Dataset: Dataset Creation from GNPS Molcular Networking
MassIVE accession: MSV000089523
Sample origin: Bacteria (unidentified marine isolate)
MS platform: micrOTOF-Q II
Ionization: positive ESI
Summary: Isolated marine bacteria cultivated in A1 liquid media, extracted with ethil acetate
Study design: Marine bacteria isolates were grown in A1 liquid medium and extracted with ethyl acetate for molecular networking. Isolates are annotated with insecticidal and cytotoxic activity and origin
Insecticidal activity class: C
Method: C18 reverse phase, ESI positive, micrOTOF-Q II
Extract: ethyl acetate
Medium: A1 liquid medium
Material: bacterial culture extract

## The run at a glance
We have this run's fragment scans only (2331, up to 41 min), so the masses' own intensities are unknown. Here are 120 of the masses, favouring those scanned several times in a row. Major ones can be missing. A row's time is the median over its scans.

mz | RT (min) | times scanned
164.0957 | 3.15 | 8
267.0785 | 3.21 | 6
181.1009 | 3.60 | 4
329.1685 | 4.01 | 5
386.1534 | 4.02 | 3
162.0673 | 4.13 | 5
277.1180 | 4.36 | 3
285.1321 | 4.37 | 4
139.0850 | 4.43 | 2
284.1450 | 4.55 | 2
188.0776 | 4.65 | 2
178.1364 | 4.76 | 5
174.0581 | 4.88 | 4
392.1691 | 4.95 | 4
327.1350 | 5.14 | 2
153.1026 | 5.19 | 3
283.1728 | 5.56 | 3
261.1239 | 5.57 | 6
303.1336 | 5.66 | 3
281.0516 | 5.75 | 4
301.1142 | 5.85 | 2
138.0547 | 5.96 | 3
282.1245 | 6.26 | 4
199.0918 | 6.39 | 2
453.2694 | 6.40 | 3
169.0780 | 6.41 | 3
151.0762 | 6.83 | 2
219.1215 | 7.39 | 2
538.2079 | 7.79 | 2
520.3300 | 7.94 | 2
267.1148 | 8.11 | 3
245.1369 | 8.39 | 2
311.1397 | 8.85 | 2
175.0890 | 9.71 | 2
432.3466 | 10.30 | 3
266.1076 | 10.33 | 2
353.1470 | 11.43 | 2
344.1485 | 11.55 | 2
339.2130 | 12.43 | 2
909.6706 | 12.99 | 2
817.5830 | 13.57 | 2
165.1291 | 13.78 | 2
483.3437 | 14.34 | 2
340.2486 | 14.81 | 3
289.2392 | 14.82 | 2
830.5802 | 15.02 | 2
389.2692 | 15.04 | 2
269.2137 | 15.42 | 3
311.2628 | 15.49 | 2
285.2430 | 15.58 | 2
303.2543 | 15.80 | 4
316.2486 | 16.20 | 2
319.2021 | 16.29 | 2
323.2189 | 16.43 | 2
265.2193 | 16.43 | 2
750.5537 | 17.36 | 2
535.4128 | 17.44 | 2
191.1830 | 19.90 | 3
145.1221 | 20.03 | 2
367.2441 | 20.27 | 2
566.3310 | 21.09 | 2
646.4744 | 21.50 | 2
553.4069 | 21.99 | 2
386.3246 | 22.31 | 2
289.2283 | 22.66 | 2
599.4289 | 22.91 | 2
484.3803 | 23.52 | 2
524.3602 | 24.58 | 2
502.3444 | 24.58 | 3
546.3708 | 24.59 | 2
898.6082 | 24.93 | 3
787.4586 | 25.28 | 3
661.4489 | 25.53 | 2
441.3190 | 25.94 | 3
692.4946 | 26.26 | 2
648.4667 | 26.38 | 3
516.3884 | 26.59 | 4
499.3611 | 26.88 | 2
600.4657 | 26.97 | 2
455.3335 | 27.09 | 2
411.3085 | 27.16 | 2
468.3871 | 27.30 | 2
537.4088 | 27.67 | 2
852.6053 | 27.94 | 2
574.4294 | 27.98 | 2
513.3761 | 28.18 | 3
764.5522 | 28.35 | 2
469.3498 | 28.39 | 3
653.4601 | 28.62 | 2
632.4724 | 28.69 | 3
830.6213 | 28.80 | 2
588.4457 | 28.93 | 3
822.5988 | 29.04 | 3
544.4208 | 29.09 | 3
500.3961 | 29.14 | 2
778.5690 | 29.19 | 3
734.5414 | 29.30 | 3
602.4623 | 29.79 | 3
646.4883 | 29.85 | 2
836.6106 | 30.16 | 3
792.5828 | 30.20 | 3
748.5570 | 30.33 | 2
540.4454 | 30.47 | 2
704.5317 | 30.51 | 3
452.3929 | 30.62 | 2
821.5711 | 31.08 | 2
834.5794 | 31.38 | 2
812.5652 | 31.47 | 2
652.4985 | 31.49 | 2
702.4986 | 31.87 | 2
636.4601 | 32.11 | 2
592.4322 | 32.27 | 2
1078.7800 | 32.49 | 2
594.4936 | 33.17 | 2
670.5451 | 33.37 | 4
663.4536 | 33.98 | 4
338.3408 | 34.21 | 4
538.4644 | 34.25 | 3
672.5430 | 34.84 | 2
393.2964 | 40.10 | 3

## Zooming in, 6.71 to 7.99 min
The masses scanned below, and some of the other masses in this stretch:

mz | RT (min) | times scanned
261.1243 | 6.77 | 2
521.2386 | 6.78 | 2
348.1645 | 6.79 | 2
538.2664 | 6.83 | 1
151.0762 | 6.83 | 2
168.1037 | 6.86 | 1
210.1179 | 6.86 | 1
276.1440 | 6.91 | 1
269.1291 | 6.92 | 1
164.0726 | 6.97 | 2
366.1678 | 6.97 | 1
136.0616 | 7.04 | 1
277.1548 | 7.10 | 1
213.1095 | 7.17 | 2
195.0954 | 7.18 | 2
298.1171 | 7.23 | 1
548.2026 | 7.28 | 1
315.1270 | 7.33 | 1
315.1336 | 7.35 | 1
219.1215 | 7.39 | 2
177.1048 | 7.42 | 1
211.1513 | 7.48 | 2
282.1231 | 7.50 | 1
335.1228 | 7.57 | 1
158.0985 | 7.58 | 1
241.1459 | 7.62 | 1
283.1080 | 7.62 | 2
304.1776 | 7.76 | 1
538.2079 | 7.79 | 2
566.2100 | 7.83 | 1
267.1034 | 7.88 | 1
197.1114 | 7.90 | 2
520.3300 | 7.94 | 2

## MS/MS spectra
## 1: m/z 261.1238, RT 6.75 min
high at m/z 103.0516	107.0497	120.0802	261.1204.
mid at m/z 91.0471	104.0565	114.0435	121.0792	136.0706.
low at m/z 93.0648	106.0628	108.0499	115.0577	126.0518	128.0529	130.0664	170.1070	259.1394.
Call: Ion formula probably C14H17N2O3+. Confidence 0.79.
Peak formulas, by exact mass: 93.0648 C2H9N2O2+ | 103.0516 C3H7N2O2+ | 107.0497 C7H7O+ | 120.0802 C8H10N+ | 261.1204 C14H17N2O3+ (precursor)

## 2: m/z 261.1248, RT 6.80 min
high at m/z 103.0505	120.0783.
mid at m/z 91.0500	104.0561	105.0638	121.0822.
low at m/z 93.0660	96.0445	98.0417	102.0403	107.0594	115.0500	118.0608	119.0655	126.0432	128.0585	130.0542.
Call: Ion formula probably C14H17N2O3+. Confidence 0.79.
Peak formulas, by exact mass: 91.0500 C2H7N2O2+ | 103.0505 C3H7N2O2+ | 105.0638 C3H9N2O2+

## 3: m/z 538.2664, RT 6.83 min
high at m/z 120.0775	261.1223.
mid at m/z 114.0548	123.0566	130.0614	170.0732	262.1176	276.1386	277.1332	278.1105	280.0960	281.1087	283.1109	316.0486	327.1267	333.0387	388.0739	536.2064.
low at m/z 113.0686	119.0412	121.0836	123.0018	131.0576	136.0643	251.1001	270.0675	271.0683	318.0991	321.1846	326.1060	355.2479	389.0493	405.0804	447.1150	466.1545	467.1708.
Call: Ion formula probably C28H36N5O6+. This ion alone may not settle the call. Confidence 0.89.
Peak formulas, by exact mass: 114.0548 C5H8NO2+ | 123.0566 C6H7N2O+ | 130.0614 C4H8N3O2+ | 261.1223 C14H17N2O3+ | 262.1176 C13H16N3O3+ | 276.1386 C19H18NO+ | 277.1332 C18H17N2O+ | 280.0960 C17H14NO3+ | 283.1109 C21H15O+ | 327.1267 C13H19N4O6+

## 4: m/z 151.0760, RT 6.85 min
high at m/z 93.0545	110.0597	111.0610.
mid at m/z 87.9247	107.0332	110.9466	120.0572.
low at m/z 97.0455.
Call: Ion formula C9H11O2+; adduct and structure open. A better scan would help confirm this. Much of the strong signal is not assigned to this ion.

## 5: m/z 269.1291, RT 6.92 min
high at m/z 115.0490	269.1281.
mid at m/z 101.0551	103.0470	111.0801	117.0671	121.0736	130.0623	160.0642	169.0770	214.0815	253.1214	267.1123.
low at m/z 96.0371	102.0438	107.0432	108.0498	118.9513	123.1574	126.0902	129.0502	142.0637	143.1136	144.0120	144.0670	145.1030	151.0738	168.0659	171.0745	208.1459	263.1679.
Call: Ion formula probably C16H17N2O2+. Confidence 0.67.
Peak formulas, by exact mass: 111.0801 C7H11O+ | 115.0490 C4H7N2O2+ | 117.0671 C4H9N2O2+ | 121.0736 C7H9N2+ | 126.0902 C7H12NO+ | 142.0637 C10H8N+ | 151.0738 C9H11O2+ | 169.0770 C11H9N2+ | 269.1281 C16H17N2O2+ (precursor)

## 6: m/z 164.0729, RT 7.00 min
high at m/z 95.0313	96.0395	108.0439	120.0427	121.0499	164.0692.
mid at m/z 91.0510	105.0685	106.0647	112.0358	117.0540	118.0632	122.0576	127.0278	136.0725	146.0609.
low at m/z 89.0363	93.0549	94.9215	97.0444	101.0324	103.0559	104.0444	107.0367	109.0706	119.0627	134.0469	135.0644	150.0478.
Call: Likely formula C9H9NO2 ([M+H]+, ion C9H10NO2+). Confidence 0.75.
Peak formulas, by exact mass: 105.0685 C8H9+ (CHNO2 lost) | 106.0647 C7H8N+ (C2H2O2 lost) | 108.0439 C6H6NO+ (C3H4O lost) | 118.0632 C8H8N+ (CH2O2 lost) | 120.0427 C7H6NO+ (C2H4O lost) | 122.0576 C7H8NO+ (C2H2O lost) | 146.0609 C9H8NO+ (H2O lost) | 164.0692 C9H10NO2+ (precursor)

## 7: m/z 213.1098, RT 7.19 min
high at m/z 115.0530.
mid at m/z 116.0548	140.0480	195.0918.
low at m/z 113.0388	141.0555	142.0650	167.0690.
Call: Candidate ion formulas, none certain: C11H17O4+ 0.18.

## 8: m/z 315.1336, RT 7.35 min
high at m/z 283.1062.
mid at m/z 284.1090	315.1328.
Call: Likely formula C17H18N2O4 ([M+H]+, ion C17H19N2O4+). Confidence 0.97. Likely class: Harmala alkaloids.
Peak formulas, by exact mass: 283.1062 C16H15N2O3+ (CH4O lost) | 315.1328 C17H19N2O4+ (precursor)

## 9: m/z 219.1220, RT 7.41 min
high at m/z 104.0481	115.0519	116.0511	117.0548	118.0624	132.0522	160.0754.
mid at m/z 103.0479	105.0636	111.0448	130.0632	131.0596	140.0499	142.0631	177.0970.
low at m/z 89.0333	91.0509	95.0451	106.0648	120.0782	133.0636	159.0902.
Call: Candidate ion formulas, none certain: C10H19O5+ 0.40.

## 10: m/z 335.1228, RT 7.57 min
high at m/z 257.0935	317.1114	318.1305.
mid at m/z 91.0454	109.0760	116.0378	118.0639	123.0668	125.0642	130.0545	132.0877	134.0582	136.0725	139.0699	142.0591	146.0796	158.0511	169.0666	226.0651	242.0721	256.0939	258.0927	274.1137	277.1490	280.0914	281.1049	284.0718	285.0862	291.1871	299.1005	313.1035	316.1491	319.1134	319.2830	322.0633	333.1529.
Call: Neutral losses: H2O to 317.1114. Low-mass fragments fit 146.0796 C6H12NO3+.

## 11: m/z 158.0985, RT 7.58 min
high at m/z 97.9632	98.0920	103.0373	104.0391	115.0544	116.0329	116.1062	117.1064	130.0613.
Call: Unknown.

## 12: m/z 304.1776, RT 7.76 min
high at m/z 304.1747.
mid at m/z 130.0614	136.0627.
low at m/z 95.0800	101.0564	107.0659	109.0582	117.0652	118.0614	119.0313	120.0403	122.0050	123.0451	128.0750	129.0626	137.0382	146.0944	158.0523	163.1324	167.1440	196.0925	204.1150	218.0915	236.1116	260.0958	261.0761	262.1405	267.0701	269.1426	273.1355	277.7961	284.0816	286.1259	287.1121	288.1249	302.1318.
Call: Neutral losses: CH5N to 273.1355, C5H8 to 236.1116. Low-mass fragments fit 167.1440 C11H19O+.

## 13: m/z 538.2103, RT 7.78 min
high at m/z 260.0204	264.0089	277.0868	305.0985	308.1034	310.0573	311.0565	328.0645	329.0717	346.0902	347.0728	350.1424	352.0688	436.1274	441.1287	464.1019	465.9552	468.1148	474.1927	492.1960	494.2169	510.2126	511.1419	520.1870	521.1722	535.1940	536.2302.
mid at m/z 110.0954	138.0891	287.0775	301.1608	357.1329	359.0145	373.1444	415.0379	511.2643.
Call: Neutral losses: CO to 510.2126, CO2 to 494.2169, CH2O2 + H2O to 474.1927.

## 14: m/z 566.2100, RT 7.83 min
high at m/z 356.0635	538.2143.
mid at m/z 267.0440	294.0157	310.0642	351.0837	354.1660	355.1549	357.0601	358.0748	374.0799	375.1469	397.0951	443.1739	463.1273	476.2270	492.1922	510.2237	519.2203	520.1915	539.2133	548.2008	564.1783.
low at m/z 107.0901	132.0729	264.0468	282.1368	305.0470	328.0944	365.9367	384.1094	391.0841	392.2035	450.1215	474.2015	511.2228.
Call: Candidate ion formulas, none certain: C27H33N3NaO9+ 0.09. Neutral losses: CO to 538.2143.

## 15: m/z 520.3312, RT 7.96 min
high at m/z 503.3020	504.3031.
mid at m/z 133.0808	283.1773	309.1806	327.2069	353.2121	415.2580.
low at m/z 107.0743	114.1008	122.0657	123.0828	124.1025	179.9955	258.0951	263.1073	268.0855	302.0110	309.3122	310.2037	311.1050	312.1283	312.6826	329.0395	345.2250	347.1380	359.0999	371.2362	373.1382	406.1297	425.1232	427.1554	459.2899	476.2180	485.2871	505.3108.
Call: [M+NH4]+ of C22H46O12, probably undecaethylene glycol, OCCOCCOCCOCCOCCOCCOCCOCCOCCOCCOCCO. Confidence 0.75. Likely class: Organooxygen compounds. A better scan would help confirm this.
Peak formulas, by exact mass: 503.3020 C22H47O12+ (NH3 lost)
Ranked candidates for C22H46O12 [M+NH4]+: 75% undecaethylene glycol, OCCOCCOCCOCCOCCOCCOCCOCCOCCOCCOCCO | 25% something else

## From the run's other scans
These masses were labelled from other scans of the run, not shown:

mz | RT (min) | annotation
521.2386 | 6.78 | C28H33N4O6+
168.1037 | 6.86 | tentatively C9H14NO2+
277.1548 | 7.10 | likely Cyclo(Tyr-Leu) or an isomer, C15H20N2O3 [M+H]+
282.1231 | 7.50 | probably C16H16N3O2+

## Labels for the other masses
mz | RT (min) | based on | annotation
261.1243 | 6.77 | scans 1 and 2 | tentatively C14H17N2O3+
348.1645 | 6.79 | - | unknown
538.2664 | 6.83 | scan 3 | tentatively C28H36N5O6+
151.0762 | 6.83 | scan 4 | probably C9H11O2+ (the spectrum may be mixed)
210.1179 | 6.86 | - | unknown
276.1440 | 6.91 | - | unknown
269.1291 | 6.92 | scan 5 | tentatively C16H17N2O2+
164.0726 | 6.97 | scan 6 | probably C9H9NO2 [M+H]+
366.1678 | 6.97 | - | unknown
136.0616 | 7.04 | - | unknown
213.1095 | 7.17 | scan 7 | unknown
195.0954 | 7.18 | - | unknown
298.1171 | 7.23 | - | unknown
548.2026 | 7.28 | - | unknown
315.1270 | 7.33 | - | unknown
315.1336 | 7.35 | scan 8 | probably C17H18N2O4 [M+H]+
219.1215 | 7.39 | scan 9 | unknown
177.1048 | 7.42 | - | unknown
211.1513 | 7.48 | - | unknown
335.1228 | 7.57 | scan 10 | unknown
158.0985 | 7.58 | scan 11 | unknown
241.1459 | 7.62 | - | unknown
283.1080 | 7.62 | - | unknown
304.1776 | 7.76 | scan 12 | unknown
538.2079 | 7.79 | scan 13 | unknown
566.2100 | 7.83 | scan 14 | unknown
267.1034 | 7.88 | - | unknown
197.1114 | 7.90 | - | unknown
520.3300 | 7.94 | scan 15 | likely undecaethylene glycol, C22H46O12 [M+NH4]+, usually a lab contaminant